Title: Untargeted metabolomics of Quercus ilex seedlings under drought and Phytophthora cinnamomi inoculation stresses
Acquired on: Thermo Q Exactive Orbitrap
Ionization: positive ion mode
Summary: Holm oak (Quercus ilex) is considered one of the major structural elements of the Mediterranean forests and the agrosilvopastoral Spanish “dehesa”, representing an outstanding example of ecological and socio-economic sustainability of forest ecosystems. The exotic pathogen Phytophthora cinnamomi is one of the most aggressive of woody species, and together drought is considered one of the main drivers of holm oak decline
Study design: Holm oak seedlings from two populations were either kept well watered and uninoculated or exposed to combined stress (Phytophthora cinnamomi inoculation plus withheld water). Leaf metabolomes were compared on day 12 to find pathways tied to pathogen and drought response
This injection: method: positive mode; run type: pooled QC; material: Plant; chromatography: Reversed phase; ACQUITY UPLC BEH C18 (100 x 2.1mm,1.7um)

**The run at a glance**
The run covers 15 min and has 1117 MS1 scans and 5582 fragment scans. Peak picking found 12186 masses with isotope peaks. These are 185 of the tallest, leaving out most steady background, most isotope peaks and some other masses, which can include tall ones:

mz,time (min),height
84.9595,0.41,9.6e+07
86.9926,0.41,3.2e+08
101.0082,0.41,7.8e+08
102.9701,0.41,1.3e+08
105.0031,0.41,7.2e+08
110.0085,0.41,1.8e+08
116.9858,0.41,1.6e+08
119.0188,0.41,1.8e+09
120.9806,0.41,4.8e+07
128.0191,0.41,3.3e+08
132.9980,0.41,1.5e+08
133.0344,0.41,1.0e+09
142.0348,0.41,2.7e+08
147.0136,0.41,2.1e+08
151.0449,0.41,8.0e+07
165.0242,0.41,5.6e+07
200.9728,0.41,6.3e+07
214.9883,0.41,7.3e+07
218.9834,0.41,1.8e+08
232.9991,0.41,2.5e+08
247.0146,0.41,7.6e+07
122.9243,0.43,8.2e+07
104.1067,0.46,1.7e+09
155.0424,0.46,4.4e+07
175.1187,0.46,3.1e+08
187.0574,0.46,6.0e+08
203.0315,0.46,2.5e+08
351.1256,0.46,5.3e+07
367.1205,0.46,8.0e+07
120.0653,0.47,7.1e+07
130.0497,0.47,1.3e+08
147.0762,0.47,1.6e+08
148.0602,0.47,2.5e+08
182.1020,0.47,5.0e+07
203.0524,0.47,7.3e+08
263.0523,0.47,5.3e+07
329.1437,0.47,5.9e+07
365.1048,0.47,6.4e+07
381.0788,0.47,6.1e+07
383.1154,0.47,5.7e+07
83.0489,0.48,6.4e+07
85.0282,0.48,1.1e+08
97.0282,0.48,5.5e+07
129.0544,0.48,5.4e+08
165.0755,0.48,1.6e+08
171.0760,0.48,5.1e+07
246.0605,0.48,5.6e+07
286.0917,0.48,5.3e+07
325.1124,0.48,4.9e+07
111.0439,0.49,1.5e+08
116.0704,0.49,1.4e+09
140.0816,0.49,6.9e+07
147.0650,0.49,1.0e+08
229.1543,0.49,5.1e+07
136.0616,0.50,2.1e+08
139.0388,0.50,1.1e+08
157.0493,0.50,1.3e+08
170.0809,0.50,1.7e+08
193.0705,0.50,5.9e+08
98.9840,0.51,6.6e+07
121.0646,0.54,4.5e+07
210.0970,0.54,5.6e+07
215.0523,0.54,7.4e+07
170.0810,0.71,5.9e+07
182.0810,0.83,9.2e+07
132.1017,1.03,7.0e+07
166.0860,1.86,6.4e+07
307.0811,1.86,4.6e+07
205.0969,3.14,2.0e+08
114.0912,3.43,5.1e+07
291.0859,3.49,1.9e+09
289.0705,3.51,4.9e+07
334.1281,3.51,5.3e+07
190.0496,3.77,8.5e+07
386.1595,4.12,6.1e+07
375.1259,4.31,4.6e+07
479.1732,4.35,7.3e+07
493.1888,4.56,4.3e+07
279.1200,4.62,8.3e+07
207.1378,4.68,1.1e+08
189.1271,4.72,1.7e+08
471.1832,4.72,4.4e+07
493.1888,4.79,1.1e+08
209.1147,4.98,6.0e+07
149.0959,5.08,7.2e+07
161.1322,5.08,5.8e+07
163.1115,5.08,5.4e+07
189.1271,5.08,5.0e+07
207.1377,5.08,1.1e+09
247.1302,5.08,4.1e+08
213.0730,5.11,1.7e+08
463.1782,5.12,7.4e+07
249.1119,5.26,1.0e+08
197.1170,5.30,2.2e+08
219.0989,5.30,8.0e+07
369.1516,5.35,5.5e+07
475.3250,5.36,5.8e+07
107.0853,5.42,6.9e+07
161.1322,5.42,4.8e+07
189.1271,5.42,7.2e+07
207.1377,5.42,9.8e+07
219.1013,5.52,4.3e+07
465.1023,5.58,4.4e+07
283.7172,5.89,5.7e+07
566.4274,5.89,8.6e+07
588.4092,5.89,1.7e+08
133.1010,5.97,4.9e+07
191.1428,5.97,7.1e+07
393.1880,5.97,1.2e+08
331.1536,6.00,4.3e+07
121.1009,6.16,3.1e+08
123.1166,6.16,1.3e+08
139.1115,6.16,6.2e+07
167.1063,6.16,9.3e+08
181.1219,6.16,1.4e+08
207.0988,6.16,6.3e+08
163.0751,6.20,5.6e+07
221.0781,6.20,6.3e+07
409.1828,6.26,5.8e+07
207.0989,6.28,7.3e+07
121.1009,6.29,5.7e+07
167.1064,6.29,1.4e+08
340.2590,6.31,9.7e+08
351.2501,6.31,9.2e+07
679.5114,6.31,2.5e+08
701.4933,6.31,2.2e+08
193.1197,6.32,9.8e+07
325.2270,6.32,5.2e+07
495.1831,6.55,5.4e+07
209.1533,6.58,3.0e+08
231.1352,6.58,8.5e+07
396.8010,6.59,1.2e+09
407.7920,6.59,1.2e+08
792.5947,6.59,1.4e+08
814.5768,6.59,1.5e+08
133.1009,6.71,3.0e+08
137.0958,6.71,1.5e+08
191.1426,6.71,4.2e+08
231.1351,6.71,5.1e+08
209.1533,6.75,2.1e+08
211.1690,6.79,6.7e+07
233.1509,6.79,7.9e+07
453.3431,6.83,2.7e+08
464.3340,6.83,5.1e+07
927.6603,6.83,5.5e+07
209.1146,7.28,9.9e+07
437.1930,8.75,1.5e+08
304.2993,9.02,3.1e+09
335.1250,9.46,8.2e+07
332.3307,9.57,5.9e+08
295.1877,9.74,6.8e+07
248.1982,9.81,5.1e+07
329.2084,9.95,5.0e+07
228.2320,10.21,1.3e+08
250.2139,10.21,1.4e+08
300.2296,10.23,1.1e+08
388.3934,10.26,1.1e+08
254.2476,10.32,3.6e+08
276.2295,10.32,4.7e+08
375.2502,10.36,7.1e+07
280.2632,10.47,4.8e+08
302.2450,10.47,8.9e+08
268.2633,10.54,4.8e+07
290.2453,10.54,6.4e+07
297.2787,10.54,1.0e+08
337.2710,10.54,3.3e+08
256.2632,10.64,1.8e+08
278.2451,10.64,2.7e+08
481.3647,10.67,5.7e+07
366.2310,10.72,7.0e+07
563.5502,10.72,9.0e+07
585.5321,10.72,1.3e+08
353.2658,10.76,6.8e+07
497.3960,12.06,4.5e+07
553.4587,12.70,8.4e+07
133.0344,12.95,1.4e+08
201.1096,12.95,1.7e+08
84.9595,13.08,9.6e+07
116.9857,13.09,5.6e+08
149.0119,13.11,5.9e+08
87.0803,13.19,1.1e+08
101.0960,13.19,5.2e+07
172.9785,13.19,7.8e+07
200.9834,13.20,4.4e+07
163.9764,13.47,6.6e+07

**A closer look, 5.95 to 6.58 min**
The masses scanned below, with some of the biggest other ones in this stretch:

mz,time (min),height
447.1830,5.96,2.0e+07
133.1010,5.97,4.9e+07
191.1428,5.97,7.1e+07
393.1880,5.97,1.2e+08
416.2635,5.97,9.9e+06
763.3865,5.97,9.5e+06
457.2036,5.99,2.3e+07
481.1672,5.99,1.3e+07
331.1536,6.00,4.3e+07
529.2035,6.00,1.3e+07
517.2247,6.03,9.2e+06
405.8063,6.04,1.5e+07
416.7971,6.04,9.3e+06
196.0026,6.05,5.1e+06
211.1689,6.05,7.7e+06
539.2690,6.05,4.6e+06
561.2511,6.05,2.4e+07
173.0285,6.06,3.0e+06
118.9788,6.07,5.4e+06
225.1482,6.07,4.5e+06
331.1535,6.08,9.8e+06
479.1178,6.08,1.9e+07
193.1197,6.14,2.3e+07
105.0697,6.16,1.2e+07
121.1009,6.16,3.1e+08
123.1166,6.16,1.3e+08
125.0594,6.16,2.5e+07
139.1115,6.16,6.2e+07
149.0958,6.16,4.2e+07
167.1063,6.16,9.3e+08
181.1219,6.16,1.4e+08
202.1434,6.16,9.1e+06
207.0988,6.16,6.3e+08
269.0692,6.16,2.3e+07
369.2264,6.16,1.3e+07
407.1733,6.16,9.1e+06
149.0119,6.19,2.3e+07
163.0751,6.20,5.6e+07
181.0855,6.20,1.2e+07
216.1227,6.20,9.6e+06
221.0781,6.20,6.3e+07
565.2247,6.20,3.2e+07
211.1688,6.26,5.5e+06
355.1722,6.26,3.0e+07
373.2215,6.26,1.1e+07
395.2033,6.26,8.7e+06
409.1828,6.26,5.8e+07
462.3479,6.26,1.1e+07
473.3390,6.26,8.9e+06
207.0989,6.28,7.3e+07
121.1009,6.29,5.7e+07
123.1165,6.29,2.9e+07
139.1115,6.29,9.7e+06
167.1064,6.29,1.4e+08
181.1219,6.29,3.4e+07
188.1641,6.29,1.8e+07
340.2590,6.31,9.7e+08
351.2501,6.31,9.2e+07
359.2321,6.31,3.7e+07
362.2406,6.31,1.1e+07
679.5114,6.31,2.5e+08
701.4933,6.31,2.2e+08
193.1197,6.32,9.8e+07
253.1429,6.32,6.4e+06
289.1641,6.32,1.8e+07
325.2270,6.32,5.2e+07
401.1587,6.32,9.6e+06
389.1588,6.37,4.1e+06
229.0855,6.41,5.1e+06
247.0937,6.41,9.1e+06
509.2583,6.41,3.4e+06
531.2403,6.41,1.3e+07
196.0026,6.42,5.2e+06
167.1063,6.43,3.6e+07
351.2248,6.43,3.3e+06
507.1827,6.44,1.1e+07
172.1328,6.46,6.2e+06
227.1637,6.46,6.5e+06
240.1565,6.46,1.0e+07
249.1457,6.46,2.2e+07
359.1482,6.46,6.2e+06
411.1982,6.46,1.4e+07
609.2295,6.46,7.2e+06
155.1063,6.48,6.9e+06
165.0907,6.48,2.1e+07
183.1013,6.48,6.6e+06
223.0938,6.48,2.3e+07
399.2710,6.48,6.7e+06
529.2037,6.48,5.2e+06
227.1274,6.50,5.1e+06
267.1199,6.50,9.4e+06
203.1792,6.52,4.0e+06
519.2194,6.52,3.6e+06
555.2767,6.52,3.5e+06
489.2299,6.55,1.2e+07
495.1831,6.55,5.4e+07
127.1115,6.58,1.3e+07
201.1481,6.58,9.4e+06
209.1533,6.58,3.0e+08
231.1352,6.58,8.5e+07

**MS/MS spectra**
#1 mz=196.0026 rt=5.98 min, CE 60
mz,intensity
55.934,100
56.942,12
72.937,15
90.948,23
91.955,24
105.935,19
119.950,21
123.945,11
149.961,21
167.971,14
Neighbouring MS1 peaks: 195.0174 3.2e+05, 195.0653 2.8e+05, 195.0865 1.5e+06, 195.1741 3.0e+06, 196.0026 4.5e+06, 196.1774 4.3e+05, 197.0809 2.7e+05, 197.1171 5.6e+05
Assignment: Likely inorganic or metal-containing ion. (p = 0.80)

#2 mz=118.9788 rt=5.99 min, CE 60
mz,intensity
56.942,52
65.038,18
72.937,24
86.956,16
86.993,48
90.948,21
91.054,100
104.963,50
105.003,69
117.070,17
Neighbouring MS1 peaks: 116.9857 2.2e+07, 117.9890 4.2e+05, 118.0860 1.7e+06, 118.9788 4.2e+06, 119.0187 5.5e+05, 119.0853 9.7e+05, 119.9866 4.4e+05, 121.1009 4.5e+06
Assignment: Losses from the precursor: C2H4 to 90.948, C2H6O to 72.937.

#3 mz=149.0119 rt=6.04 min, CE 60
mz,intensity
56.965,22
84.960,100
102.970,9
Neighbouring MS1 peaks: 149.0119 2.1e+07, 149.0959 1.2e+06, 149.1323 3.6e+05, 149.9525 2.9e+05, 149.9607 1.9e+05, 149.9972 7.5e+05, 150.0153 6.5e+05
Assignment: Probably not a sample metabolite as such: calcium adduct ion, CaC3H9O4+. (p = 0.96)

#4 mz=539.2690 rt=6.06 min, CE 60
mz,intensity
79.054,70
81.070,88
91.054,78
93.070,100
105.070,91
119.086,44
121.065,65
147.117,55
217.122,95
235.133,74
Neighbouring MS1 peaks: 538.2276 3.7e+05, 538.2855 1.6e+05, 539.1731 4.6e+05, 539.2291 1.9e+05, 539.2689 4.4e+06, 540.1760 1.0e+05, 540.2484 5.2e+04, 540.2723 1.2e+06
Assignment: Tentative composition C24H43O13+. (p = 0.53).
Assigned peaks:
- m/z 235.133 C14H19O3+
- m/z 217.122 C14H17O2+
- m/z 147.117 C11H15+
- m/z 121.065 C8H9O+
- m/z 119.086 C9H11+
- m/z 105.070 C8H9+
- m/z 93.070 C7H9+
- m/z 91.054 C7H7+
- m/z 81.070 C6H9+
- m/z 79.054 C6H7+

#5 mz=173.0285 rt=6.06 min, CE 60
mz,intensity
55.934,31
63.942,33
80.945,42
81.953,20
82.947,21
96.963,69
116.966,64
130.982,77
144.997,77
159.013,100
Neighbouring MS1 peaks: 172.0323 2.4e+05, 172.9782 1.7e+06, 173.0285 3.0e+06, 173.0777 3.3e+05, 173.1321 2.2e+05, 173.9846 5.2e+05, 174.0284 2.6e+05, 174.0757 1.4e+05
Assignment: Likely inorganic or metal-containing ion. A better scan would help confirm this. (p = 0.78)

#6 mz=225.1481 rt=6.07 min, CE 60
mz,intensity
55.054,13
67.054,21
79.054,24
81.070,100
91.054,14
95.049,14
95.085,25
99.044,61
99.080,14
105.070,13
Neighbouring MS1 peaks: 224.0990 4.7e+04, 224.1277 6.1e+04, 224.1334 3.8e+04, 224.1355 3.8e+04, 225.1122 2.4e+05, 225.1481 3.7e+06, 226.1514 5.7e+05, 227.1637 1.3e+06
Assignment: Composition C13H21O3+; not identified further. (p = 1.00).
Assigned peaks:
- m/z 105.070 C8H9+
- m/z 99.080 C6H11O+
- m/z 99.044 C5H7O2+
- m/z 95.085 C7H11+
- m/z 95.049 C6H7O+
- m/z 91.054 C7H7+
- m/z 81.070 C6H9+
- m/z 79.054 C6H7+
- m/z 67.054 C5H7+
- m/z 55.054 C4H7+

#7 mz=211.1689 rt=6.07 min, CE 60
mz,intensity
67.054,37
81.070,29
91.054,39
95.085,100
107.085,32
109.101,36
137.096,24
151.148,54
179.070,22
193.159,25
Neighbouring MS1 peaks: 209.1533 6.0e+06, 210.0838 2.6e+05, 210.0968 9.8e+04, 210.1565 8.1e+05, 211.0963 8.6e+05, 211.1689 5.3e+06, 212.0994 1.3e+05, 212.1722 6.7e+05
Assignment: Probably FA 13:1;O, C13H24O3, as [M+H-H2O]+. (p = 0.71).
Assigned peaks:
- m/z 193.159 C13H21O+ loss of H2O
- m/z 151.148 C11H19+ loss of C2H4O2
- m/z 137.096 C9H13O+ loss of C4H10O
- m/z 109.101 C8H13+
- m/z 107.085 C8H11+
- m/z 95.085 C7H11+
- m/z 91.054 C7H7+
- m/z 81.070 C6H9+
- m/z 67.054 C5H7+

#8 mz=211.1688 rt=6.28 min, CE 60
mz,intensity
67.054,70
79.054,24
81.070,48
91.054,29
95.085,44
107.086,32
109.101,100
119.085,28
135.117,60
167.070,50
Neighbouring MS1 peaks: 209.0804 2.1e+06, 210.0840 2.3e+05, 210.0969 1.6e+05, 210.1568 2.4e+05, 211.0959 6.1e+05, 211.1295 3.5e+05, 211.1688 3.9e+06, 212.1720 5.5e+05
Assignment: Ion C13H23O2+, likely [M+H]+ of C13H22O2; structure open. (p = 0.79).
Assigned peaks:
- m/z 135.117 C10H15+ loss of C3H8O2
- m/z 109.101 C8H13+
- m/z 107.086 C8H11+
- m/z 95.085 C7H11+
- m/z 91.054 C7H7+
- m/z 81.070 C6H9+
- m/z 79.054 C6H7+
- m/z 67.054 C5H7+

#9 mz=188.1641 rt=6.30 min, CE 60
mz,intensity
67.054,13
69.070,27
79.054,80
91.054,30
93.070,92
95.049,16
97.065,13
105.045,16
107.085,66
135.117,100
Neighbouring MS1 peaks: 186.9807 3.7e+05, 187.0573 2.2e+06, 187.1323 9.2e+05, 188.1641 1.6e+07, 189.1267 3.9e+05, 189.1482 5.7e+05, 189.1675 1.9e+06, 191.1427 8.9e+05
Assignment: Composition C10H22NO2+; not identified further. (p = 1.00).
Assigned peaks:
- m/z 135.117 C10H15+ loss of 2 H2O + NH3
- m/z 107.085 C8H11+
- m/z 97.065 C6H9O+
- m/z 95.049 C6H7O+
- m/z 93.070 C7H9+
- m/z 91.054 C7H7+
- m/z 79.054 C6H7+
- m/z 69.070 C5H9+
- m/z 67.054 C5H7+

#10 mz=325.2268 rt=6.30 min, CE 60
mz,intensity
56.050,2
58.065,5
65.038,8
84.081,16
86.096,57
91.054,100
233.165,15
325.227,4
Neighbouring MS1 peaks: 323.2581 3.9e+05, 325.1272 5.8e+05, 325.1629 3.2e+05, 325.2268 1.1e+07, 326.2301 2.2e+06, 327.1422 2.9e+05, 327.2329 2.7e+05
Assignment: Level 2: Denatonium | C21H29N2O | [M]+ | CC[N+](CC)(CC(=O)Nc1c(C)cccc1C)Cc1ccccc1. Class: Carboxylic acids and derivatives.
Assigned peaks:
- m/z 325.227 precursor
- m/z 233.165 C14H21N2O+ loss of C7H8
- m/z 91.054 C7H7+ benzyl/tropylium
- m/z 86.096 C5H12N+
- m/z 84.081 C5H10N+
- m/z 65.038 C5H5+
- m/z 58.065 C3H8N+
- m/z 56.050 C3H6N+

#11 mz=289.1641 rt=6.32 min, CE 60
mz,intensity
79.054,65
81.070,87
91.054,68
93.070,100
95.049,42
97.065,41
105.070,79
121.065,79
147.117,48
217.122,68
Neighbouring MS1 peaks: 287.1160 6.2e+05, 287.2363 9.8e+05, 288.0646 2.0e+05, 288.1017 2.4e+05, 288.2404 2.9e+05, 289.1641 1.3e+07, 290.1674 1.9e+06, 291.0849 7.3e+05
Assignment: Ion C14H25O6+, likely [M+H]+ of C14H24O6; structure open. (p = 0.93).
Assigned peaks:
- m/z 217.122 C14H17O2+
- m/z 147.117 C11H15+
- m/z 121.065 C8H9O+
- m/z 105.070 C8H9+
- m/z 97.065 C6H9O+
- m/z 95.049 C6H7O+
- m/z 93.070 C7H9+
- m/z 91.054 C7H7+
- m/z 81.070 C6H9+
- m/z 79.054 C6H7+
Candidates for C14H24O6 [M+H]+, with the chance of each:
- 3,10-dihydroxy-4,9-dimethyldodec-6-enedioic acid, CC(CC=CCC(C)C(O)CC(=O)O)C(O)CC(=O)O (0.30)
- not listed (0.70)

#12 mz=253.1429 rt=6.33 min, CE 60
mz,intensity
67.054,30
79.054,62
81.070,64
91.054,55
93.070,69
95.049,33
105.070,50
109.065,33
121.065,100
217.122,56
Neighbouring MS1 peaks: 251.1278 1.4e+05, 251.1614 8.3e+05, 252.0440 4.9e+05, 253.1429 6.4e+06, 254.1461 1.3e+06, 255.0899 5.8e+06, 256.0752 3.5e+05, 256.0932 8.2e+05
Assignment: Appears at about the same time as scan 11, and together they fit one molecule, C14H24O6, as [M+H]+ there and [M+H-2H2O]+ here. The ion is then C14H21O4+.
Assigned peaks:
- m/z 217.122 C14H17O2+ loss of 2 H2O
- m/z 121.065 C8H9O+
- m/z 109.065 C7H9O+
- m/z 105.070 C8H9+
- m/z 95.049 C6H7O+
- m/z 93.070 C7H9+
- m/z 91.054 C7H7+
- m/z 81.070 C6H9+
- m/z 79.054 C6H7+

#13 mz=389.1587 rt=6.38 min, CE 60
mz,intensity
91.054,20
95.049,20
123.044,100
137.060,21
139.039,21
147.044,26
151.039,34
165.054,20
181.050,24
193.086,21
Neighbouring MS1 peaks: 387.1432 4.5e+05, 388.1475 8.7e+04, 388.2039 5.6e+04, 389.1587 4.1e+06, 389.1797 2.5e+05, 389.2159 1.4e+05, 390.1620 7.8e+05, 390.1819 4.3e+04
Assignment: Composition C21H25O7+; not identified further. (p = 0.98).
Assigned peaks:
- m/z 193.086 C11H13O3+
- m/z 181.050 C9H9O4+
- m/z 165.054 C9H9O3+
- m/z 151.039 C8H7O3+
- m/z 147.044 C9H7O2+
- m/z 139.039 C7H7O3+
- m/z 137.060 C8H9O2+
- m/z 123.044 C7H7O2+
- m/z 95.049 C6H7O+
- m/z 91.054 C7H7+

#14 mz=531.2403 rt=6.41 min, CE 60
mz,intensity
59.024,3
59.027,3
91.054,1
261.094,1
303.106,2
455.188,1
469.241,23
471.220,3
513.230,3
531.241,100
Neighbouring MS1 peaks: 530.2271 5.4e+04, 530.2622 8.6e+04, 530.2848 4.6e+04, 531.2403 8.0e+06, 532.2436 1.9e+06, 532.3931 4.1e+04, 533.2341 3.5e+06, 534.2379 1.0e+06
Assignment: Losses from the precursor: H2O to 513.230, C2H4O2 to 471.220.

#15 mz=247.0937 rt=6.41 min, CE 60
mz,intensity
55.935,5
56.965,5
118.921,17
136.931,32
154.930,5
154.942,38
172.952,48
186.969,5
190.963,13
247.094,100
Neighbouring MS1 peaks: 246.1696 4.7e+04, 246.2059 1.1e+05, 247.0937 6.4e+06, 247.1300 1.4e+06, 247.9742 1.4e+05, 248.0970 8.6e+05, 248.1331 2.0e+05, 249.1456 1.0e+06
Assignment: Unassigned.

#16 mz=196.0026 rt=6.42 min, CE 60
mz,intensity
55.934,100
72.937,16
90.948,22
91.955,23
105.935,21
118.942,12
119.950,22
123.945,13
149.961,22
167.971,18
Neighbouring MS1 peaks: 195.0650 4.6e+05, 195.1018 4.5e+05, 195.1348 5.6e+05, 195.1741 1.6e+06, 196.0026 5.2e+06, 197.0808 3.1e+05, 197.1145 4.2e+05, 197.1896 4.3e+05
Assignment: Likely inorganic or metal-containing ion. (p = 0.80)

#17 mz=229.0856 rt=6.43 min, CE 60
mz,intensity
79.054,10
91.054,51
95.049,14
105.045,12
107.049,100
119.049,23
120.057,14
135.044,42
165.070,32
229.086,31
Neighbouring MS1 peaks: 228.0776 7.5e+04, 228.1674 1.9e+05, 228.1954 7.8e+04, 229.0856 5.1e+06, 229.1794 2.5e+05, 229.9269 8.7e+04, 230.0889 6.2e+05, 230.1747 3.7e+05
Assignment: Likely O=C1C=C(C=Cc2ccc(O)cc2)C=C(O)C1 (C14H12O3, [M+H]+). (p = 0.72). Likely class: Stilbenes.
Assigned peaks:
- m/z 229.086 precursor
- m/z 165.070 C13H9+ loss of CH2O2 + H2O
- m/z 135.044 C8H7O2+ (*C=CC1=CC(=O)CC(O)=C1)
- m/z 120.057 C8H8O+•
- m/z 119.049 C8H7O+ (*C=Cc1ccc(O)cc1)
- m/z 107.049 C7H7O+
- m/z 95.049 C6H7O+ (*c1ccc(O)cc1)
- m/z 91.054 C7H7+ benzyl/tropylium
- m/z 79.054 C6H7+
Candidates for C14H12O3 [M+H]+, with the chance of each:
- O=C1C=C(C=Cc2ccc(O)cc2)C=C(O)C1 (0.72)
- not listed (0.28)

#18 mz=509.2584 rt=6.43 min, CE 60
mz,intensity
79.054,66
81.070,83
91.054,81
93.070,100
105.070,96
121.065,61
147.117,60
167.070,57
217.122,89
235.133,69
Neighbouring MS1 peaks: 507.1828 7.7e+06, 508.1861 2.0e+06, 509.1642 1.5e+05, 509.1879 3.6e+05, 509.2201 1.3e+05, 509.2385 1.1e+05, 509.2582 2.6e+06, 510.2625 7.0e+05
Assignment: Formula C23H40O12 ([M+H]+), rings plus double bonds: 4. No structure assigned.
Assigned peaks:
- m/z 235.133 C14H19O3+
- m/z 217.122 C14H17O2+
- m/z 167.070 C9H11O3+
- m/z 147.117 C11H15+
- m/z 121.065 C8H9O+
- m/z 105.070 C8H9+
- m/z 93.070 C7H9+
- m/z 91.054 C7H7+
- m/z 81.070 C6H9+
- m/z 79.054 C6H7+

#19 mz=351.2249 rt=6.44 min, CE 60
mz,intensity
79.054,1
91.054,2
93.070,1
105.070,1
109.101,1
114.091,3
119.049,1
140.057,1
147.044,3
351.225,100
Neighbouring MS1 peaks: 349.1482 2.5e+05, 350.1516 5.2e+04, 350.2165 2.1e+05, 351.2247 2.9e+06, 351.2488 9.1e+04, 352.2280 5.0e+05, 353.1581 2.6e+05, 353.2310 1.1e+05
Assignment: Fragments with one fitting formula: 119.049 C8H7O+, 114.091 C6H12NO+, 109.101 C8H13+, 105.070 C8H9+, 93.070 C7H9+, 91.054 C7H7+, 79.054 C6H7+. Possible markers: 91.054 (benzyl or tropylium). Candidate ion formulas, none certain: C17H32N2NaO4+ 0.35.

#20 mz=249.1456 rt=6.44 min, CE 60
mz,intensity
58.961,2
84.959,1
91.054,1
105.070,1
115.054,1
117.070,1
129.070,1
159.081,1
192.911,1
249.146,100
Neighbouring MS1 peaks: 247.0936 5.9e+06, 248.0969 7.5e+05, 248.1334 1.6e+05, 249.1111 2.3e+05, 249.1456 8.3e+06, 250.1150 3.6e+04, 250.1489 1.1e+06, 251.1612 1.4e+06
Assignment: Ion C13H22NaO3+, likely [M+Na]+ of C13H22O3; structure open. This ion alone may not settle the call. (p = 0.87).
Assigned peaks:
- m/z 249.146 precursor
- m/z 129.070 C10H9+
- m/z 117.070 C9H9+
- m/z 115.054 C9H7+
- m/z 105.070 C8H9+
- m/z 91.054 C7H7+

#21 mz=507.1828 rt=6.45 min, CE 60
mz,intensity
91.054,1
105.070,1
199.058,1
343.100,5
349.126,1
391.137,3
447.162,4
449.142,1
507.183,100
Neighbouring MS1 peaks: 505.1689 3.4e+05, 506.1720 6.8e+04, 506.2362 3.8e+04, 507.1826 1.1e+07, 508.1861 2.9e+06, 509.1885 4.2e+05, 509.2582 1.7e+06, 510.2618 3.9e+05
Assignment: Ion C23H32NaO11+, likely [M+Na]+ of C23H32O11; structure open. (p = 0.99). Likely class: Saccharolipids.
Assigned peaks:
- m/z 507.183 precursor
- m/z 449.142 C20H26NaO10+ loss of C3H6O
- m/z 447.162 C21H28NaO9+ loss of C2H4O2
- m/z 391.137 C18H24NaO8+
- m/z 349.126 C16H22NaO7+
- m/z 343.100 C13H20NaO9+
- m/z 199.058 C7H12NaO5+
- m/z 105.070 C8H9+
- m/z 91.054 C7H7+
Candidates for C23H32O11 [M+Na]+, with the chance of each:
- C=CCc1ccc(OC2OC(COC(=O)CC(C)(O)CC(=O)OC)C(O)C(O)C2O)c(OC)c1 (in silico) (0.12)
- not listed (0.88)

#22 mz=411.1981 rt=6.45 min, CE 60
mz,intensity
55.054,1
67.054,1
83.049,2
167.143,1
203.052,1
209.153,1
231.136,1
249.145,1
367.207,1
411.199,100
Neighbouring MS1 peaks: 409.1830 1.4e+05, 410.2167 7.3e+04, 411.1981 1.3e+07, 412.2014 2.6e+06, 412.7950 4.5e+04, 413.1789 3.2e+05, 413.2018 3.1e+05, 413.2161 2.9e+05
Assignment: Losses from the precursor: C6H10O5 to 249.145, C6H12O6 to 231.136. Candidate ion formulas, none certain: C19H32NaO8+ 0.63. Top candidate: [M+Na]+ of C19H32O8. If C19H32NaO8+: assigned ions: 249.145 C13H22NaO3+, 231.136 C13H20NaO2+, 209.153 C13H21O2+, 203.052 C6H12NaO6+, 167.143 C11H19O+, 83.049 C5H7O+, 67.054 C5H7+, 55.054 C4H7+.

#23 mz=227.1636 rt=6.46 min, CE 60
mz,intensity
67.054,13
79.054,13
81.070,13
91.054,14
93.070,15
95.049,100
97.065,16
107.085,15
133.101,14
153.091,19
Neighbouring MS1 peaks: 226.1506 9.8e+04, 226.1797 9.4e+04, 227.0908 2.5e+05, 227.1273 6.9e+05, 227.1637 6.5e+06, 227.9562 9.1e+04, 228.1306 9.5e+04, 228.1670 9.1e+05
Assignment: Ion C13H23O3+, likely [M+H]+ of C13H22O3; structure open. (p = 0.92).
Assigned peaks:
- m/z 153.091 C9H13O2+ loss of C4H10O
- m/z 133.101 C10H13+
- m/z 107.085 C8H11+
- m/z 97.065 C6H9O+
- m/z 95.049 C6H7O+
- m/z 93.070 C7H9+
- m/z 91.054 C7H7+
- m/z 81.070 C6H9+
- m/z 79.054 C6H7+
- m/z 67.054 C5H7+

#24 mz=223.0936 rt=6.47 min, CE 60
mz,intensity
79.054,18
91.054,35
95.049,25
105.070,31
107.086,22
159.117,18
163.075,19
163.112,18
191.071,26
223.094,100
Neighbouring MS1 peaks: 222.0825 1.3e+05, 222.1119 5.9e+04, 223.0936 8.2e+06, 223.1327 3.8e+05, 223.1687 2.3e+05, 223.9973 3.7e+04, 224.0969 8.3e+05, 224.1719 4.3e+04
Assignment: Composition C10H16NaO4+; not identified further. This ion alone may not settle the call. (p = 0.96).
Assigned peaks:
- m/z 223.094 precursor
- m/z 163.075 C10H11O2+
- m/z 107.086 C8H11+
- m/z 105.070 C8H9+
- m/z 95.049 C6H7O+
- m/z 91.054 C7H7+
- m/z 79.054 C6H7+

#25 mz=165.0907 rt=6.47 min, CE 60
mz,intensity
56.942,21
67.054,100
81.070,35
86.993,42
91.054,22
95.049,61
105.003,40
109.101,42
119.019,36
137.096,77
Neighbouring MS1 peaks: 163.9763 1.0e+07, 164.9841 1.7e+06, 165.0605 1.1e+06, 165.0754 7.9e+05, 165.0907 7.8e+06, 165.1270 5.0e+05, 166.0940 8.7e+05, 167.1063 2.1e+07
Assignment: Composition C10H13O2+; not identified further. (p = 1.00).
Assigned peaks:
- m/z 137.096 C9H13O+ loss of CO
- m/z 109.101 C8H13+ loss of C2O2
- m/z 95.049 C6H7O+ loss of C4H6O
- m/z 91.054 C7H7+ loss of C3H6O2
- m/z 81.070 C6H9+ loss of C4H4O2
- m/z 67.054 C5H7+ loss of C5H6O2

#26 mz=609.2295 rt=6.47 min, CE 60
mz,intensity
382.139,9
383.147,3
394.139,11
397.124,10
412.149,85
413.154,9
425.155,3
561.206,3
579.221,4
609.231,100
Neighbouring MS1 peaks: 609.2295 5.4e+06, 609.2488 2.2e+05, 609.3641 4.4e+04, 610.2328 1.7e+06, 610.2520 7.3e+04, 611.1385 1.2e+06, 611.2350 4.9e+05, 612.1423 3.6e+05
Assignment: [M+Na]+ of C31H38O11; best candidate, uncertain: COc1cc(C(O)C(CO)Oc2c(OC)cc(C3Oc4c(OC)cc(CCCO)cc4C3CO)cc2OC)ccc1O. (p = 0.57). Likely class: 2-arylbenzofuran flavonoids.
Assigned peaks:
- m/z 609.231 precursor
- m/z 579.221 C30H36NaO10+ loss of CH2O
- m/z 412.149 C21H25NaO7+•
- m/z 397.124 C20H22NaO7+
- m/z 394.139 C21H23NaO6+•
- m/z 383.147 C20H24NaO6+
- m/z 382.139 C20H23NaO6+•
Candidates for C31H38O11 [M+Na]+, with the chance of each:
- COc1cc(C(O)C(CO)Oc2c(OC)cc(C3Oc4c(OC)cc(CCCO)cc4C3CO)cc2OC)ccc1O (0.57)
- COc1cc(CC2COC(c3cc(OC)c(OC(CO)C(O)c4ccc(O)c(OC)c4)c(OC)c3)C2CO)ccc1O (0.09)
- COc1ccc(C(O)C(CO)Oc2c(OC)cc(C3Oc4c(OC)cc(CCCO)cc4C3CO)cc2OC)cc1O (0.06)
- COc1cc(C(O)C(CO)Oc2c(OC)cc(C3OC(CO)c4cc(CCCO)cc(OC)c43)cc2OC)ccc1O (0.05)
- not listed (0.23)

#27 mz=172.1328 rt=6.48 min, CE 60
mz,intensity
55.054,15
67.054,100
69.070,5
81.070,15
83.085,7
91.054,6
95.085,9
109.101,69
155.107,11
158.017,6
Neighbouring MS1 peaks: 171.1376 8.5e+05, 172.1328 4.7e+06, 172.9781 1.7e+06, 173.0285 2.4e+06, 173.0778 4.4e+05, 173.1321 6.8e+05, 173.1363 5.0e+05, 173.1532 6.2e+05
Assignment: Composition C9H18NO2+; not identified further. (p = 1.00).
Assigned peaks:
- m/z 155.107 C9H15O2+ loss of NH3
- m/z 109.101 C8H13+ loss of CH5NO2
- m/z 95.085 C7H11+ loss of C2H7NO2
- m/z 91.054 C7H7+
- m/z 83.085 C6H11+ loss of C3H7NO2
- m/z 81.070 C6H9+ loss of C3H9NO2
- m/z 69.070 C5H9+
- m/z 67.054 C5H7+
- m/z 55.054 C4H7+

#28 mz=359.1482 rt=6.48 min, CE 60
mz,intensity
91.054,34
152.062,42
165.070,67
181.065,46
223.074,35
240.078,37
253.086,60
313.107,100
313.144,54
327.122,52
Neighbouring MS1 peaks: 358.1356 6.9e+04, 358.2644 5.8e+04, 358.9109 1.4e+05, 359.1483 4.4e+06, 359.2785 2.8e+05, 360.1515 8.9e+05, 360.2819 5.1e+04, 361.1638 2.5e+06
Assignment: [M+H]+ of C20H22O6; a weak lead is COc1cc(-c2cc3cc(CCCO)cc(OC)c3o2)cc(OC)c1O or something close to it. (p = 0.52).
Assigned peaks:
- m/z 327.122 C19H19O5+ loss of CH4O
- m/z 313.144 C19H21O4+ loss of CH2O2
- m/z 313.107 C18H17O5+ loss of C2H6O
- m/z 253.086 C16H13O3+
- m/z 240.078 C15H12O3+•
- m/z 223.074 C15H11O2+
- m/z 181.065 C13H9O+
- m/z 165.070 C13H9+
- m/z 152.062 C12H8+•
- m/z 91.054 C7H7+
Candidates for C20H22O6 [M+H]+, with the chance of each:
- COc1cc(-c2cc3cc(CCCO)cc(OC)c3o2)cc(OC)c1O (0.41)
- not listed (0.59)

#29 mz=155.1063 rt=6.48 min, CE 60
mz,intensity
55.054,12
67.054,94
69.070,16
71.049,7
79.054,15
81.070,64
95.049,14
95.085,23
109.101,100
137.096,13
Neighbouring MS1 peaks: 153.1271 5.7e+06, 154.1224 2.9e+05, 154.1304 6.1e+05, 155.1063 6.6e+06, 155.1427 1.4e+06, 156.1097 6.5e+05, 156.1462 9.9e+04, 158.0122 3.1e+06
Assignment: Ion C9H15O2+, likely [M+H]+ of C9H14O2; structure open. (p = 0.82).
Assigned peaks:
- m/z 137.096 C9H13O+ loss of H2O
- m/z 109.101 C8H13+ loss of CH2O2
- m/z 95.085 C7H11+ loss of C2H4O2
- m/z 95.049 C6H7O+ loss of C3H8O
- m/z 81.070 C6H9+ loss of C3H6O2
- m/z 79.054 C6H7+ loss of C3H8O2
- m/z 71.049 C4H7O+ loss of C5H8O
- m/z 69.070 C5H9+ loss of C4H6O2
- m/z 67.054 C5H7+ loss of C4H8O2
- m/z 55.054 C4H7+

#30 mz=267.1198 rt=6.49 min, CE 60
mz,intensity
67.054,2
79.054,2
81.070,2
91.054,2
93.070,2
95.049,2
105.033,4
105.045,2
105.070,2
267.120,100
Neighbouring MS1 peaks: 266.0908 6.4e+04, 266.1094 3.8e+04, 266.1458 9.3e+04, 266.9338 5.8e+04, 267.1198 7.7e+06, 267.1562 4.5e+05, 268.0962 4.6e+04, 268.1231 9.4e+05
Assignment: Candidate ion formulas, none certain: C10H15N6O3+ 0.52; C12H20NaO5+ 0.19. Top candidate: [M+H]+ of C10H14N6O3. If C10H15N6O3+: fragments: 105.045 C6H5N2+, 95.049 C6H7O+, 81.070 C6H9+, 79.054 C6H7+, 67.054 C5H7+.

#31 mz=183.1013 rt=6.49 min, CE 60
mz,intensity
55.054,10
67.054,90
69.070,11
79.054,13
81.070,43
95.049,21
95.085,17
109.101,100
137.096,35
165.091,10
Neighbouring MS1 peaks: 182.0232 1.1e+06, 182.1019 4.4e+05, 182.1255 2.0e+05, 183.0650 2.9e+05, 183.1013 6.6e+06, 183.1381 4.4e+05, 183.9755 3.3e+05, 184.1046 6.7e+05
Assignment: Ion C10H15O3+, likely [M+H]+ of C10H14O3; structure open. (p = 0.74).
Assigned peaks:
- m/z 165.091 C10H13O2+ loss of H2O
- m/z 137.096 C9H13O+ loss of CH2O2
- m/z 109.101 C8H13+ loss of C2H2O3
- m/z 95.085 C7H11+ loss of C3H4O3
- m/z 95.049 C6H7O+ loss of C4H8O2
- m/z 81.070 C6H9+
- m/z 79.054 C6H7+
- m/z 69.070 C5H9+
- m/z 67.054 C5H7+
- m/z 55.054 C4H7+

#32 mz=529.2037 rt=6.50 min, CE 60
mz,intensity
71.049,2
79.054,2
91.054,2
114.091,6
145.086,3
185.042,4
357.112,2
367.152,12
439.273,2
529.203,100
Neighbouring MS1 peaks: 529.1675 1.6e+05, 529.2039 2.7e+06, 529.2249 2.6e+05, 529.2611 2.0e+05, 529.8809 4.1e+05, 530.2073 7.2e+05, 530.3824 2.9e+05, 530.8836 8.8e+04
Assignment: Tentative composition C26H34NaO10+.

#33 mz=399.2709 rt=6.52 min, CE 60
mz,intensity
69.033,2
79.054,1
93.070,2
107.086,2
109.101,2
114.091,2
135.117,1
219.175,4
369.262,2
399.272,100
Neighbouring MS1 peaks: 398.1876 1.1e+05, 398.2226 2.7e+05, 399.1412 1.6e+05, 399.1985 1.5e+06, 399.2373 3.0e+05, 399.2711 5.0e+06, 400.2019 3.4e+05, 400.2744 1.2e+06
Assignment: Tentative composition C20H40NaO6+. A better scan would help confirm this. (p = 0.90).
Assigned peaks:
- m/z 399.272 precursor
- m/z 369.262 C19H38NaO5+ loss of CH2O
- m/z 219.175 C15H23O+
- m/z 135.117 C10H15+
- m/z 109.101 C8H13+
- m/z 107.086 C8H11+
- m/z 93.070 C7H9+
- m/z 79.054 C6H7+
- m/z 69.033 C4H5O+

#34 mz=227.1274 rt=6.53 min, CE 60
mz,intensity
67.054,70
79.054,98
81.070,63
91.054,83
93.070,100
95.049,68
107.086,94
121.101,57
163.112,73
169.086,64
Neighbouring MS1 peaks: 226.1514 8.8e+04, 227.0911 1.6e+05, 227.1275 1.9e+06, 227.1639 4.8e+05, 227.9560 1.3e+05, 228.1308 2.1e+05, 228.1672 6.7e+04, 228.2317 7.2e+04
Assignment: Ion C12H19O4+, likely [M+H]+ of C12H18O4; structure open. (p = 0.83).
Assigned peaks:
- m/z 169.086 C9H13O3+ loss of C3H6O
- m/z 163.112 C11H15O+ loss of CH2O2 + H2O
- m/z 121.101 C9H13+
- m/z 107.086 C8H11+
- m/z 95.049 C6H7O+
- m/z 93.070 C7H9+
- m/z 91.054 C7H7+
- m/z 81.070 C6H9+
- m/z 79.054 C6H7+
- m/z 67.054 C5H7+
Candidates for C12H18O4 [M+H]+, with the chance of each:
- 5-[4-(5-oxooxolan-2-yl)butyl]oxolan-2-one, O=C1CCC(CCCCC2CCC(=O)O2)O1 (0.11)
- not listed (0.89)

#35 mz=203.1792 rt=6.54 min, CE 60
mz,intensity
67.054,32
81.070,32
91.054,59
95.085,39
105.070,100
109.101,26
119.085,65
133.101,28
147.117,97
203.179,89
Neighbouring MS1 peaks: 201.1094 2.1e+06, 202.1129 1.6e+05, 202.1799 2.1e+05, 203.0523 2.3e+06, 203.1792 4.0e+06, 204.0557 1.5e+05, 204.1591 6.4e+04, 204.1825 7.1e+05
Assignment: Composition C15H23+; not identified further. (p = 1.00).
Assigned peaks:
- m/z 203.179 precursor
- m/z 147.117 C11H15+ loss of C4H8
- m/z 133.101 C10H13+ loss of C5H10
- m/z 119.085 C9H11+ loss of C6H12
- m/z 109.101 C8H13+ loss of C7H10
- m/z 105.070 C8H9+ loss of C7H14
- m/z 95.085 C7H11+
- m/z 91.054 C7H7+
- m/z 81.070 C6H9+
- m/z 67.054 C5H7+

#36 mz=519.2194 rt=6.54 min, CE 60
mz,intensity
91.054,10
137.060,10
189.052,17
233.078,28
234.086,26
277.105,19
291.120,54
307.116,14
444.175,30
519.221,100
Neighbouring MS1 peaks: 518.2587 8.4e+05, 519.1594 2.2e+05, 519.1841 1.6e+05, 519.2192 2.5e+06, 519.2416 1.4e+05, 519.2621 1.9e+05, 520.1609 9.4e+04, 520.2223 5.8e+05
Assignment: Ion C25H36NaO10+, likely [M+Na]+ of C25H36O10; structure open. (p = 0.99).
Assigned peaks:
- m/z 519.221 precursor
- m/z 444.175 C22H29NaO8+•
- m/z 291.120 C14H20NaO5+
- m/z 277.105 C13H18NaO5+
- m/z 234.086 C11H15NaO4+•
- m/z 233.078 C11H14NaO4+
- m/z 189.052 C9H10NaO3+
- m/z 137.060 C8H9O2+
- m/z 91.054 C7H7+

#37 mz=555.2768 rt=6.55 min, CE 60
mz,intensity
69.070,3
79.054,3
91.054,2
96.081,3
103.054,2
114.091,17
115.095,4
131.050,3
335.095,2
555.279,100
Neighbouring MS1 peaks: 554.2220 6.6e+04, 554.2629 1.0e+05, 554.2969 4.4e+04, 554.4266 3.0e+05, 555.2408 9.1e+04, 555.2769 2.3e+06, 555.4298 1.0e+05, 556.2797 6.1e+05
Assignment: Composition C26H44NaO11+; not identified further. A better scan would help confirm this.

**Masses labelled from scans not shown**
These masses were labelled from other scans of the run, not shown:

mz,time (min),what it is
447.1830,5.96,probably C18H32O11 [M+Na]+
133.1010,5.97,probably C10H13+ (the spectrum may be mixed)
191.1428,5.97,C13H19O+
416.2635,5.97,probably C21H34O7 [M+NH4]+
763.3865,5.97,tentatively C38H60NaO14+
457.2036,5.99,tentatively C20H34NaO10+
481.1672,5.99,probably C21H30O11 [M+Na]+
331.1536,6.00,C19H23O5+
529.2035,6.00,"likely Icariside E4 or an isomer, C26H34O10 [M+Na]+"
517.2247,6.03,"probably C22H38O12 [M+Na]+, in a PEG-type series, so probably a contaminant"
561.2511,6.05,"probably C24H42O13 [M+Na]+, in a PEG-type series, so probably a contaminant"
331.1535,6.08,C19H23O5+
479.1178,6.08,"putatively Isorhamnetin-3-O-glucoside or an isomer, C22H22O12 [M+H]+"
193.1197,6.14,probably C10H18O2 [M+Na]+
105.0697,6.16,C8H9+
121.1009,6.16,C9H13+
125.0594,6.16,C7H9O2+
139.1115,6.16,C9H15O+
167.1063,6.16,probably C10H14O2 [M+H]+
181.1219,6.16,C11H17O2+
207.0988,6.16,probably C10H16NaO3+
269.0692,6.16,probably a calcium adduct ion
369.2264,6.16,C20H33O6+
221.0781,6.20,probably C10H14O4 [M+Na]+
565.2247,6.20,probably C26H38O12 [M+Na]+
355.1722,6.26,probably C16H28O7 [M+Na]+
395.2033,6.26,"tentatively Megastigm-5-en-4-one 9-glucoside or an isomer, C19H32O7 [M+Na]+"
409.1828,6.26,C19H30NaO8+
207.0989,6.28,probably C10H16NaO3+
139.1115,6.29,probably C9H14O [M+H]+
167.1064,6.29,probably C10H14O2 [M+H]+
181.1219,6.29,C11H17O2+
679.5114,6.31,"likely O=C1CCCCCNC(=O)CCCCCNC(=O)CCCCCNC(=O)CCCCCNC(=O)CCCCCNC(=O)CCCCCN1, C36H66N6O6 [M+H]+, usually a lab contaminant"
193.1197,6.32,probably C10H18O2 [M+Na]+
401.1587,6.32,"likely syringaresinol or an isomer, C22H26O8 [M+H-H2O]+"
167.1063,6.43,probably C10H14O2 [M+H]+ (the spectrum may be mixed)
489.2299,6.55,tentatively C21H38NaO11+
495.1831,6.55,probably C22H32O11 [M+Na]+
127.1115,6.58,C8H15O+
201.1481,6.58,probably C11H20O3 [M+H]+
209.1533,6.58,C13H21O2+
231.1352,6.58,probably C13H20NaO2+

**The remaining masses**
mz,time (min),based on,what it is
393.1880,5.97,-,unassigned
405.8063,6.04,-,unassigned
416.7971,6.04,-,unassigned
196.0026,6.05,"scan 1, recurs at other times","probably an inorganic or metal-containing ion (perhaps background, or a peak's tail)"
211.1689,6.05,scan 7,"likely FA 13:1;O, C13H24O3 [M+H-H2O]+"
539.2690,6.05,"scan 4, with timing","probably [M+H]+ of the molecule that gives 561.2511 (C24H42O13), in a PEG-type series, so probably a contaminant"
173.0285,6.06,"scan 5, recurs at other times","probably an inorganic or metal-containing ion (perhaps background, or a peak's tail)"
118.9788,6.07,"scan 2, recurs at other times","unassigned (perhaps background, or a peak's tail)"
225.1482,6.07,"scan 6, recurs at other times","C13H21O3+ (perhaps background, or a peak's tail)"
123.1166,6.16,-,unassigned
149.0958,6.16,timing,probably [M+H-H2O]+ of the molecule that gives 167.1063 (C10H14O2)
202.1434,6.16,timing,probably [M+NH4]+ of the molecule that gives 207.0988 (C10H16O3)
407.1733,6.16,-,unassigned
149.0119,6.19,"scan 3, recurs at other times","probably a calcium adduct ion (perhaps background, or a peak's tail)"
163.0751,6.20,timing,probably [M+H-2H2O]+ of the molecule that gives 221.0781 (C10H14O4)
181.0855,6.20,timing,probably [M+H-H2O]+ of the molecule that gives 221.0781 (C10H14O4)
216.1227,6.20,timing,probably [M+NH4]+ of the molecule that gives 221.0781 (C10H14O4)
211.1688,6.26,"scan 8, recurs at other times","probably C13H22O2 [M+H]+ (perhaps background, or a peak's tail)"
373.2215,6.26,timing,probably [M+H]+ of the molecule that gives 395.2033 (tentatively Megastigm-5-en-4-one 9-glucoside or an isomer)
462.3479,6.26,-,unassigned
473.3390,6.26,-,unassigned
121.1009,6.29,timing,probably [M+H-H2O]+ of the molecule that gives 139.1115 (C9H14O)
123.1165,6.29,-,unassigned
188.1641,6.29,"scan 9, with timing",probably [M+NH4]+ of the molecule that gives 193.1197 (C10H18O2)
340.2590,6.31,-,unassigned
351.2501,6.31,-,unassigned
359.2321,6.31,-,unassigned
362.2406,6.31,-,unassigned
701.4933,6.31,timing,"probably [M+Na]+ of the molecule that gives 679.5114 (C36H66N6O6), usually a lab contaminant"
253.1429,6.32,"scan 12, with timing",probably [M+H-2H2O]+ of the molecule that gives 289.1641 (C14H24O6)
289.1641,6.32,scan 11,probably C14H24O6 [M+H]+
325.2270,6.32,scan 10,"putatively Denatonium, C21H29N2O [M]+, usually a lab contaminant"
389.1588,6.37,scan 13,C21H25O7+
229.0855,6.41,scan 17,"likely O=C1C=C(C=Cc2ccc(O)cc2)C=C(O)C1, C14H12O3 [M+H]+"
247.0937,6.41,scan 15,unassigned
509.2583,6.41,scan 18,probably C23H40O12 [M+H]+
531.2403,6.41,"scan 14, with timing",probably [M+Na]+ of the molecule that gives 509.2583 (C23H40O12)
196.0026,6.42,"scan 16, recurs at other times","probably an inorganic or metal-containing ion (perhaps background, or a peak's tail)"
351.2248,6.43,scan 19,unassigned
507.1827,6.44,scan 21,probably C23H32O11 [M+Na]+
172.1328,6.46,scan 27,C9H18NO2+
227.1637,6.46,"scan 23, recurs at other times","probably C13H22O3 [M+H]+ (perhaps background, or a peak's tail)"
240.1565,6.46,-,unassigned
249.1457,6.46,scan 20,probably C13H22O3 [M+Na]+
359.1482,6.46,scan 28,"tentatively COc1cc(-c2cc3cc(CCCO)cc(OC)c3o2)cc(OC)c1O or an isomer, C20H22O6 [M+H]+"
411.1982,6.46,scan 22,unassigned
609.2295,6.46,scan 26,"tentatively COc1cc(C(O)C(CO)Oc2c(OC)cc(C3Oc4c(OC)cc(CCCO)cc4C3CO)cc2OC)ccc1O, C31H38O11 [M+Na]+"
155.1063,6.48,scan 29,probably C9H14O2 [M+H]+
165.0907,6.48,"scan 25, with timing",probably [M+H-H2O]+ of the molecule that gives 183.1013 (C10H14O3)
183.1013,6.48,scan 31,probably C10H14O3 [M+H]+
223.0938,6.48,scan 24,probably C10H16NaO4+
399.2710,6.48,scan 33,tentatively C20H40NaO6+
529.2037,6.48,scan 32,tentatively C26H34NaO10+
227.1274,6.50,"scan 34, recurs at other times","probably C12H18O4 [M+H]+ (perhaps background, or a peak's tail)"
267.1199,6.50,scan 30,unassigned
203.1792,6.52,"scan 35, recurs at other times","C15H23+ (perhaps background, or a peak's tail)"
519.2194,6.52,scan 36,probably C25H36O10 [M+Na]+
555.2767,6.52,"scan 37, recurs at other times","probably C26H44NaO11+ (perhaps background, or a peak's tail)"

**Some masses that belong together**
- At 6.05 min, 2 masses probably come from one molecule, C24H42O13, in a PEG-type series, so probably a contaminant: 561.2511 [M+Na]+ and 539.2690 [M+H]+.
- At 6.16 min, 2 masses probably come from one molecule, C10H14O2: 167.1063 [M+H]+ and 149.0958 [M+H-H2O]+.
- At 6.16 min, 2 masses probably come from one molecule, C10H16O3: 207.0988 [M+Na]+ and 202.1434 [M+NH4]+.
- At 6.20 min, 4 masses probably come from one molecule, C10H14O4: 221.0781 [M+Na]+, 216.1227 [M+NH4]+, 181.0855 [M+H-H2O]+ and 163.0751 [M+H-2H2O]+.
- At 6.26 min, 2 masses probably come from one molecule, tentatively Megastigm-5-en-4-one 9-glucoside or an isomer (C19H32O7): 395.2033 [M+Na]+ and 373.2215 [M+H]+.
- At 6.29 min, 2 masses probably come from one molecule, C9H14O: 139.1115 [M+H]+ and 121.1009 [M+H-H2O]+.
- At 6.31 min, 2 masses probably come from one molecule, likely O=C1CCCCCNC(=O)CCCCCNC(=O)CCCCCNC(=O)CCCCCNC(=O)CCCCCNC(=O)CCCCCN1 (C36H66N6O6), usually a lab contaminant: 679.5114 [M+H]+ and 701.4933 [M+Na]+.
- At 6.32 min, 2 masses probably come from one molecule, C14H24O6: 289.1641 [M+H]+ and 253.1429 [M+H-2H2O]+.
- At 6.32 min, 2 masses probably come from one molecule, C10H18O2: 193.1197 [M+Na]+ and 188.1641 [M+NH4]+.
- At 6.41 min, 2 masses probably come from one molecule, C23H40O12: 509.2583 [M+H]+ and 531.2403 [M+Na]+.
- At 6.48 min, 2 masses probably come from one molecule, C10H14O3: 183.1013 [M+H]+ and 165.0907 [M+H-H2O]+.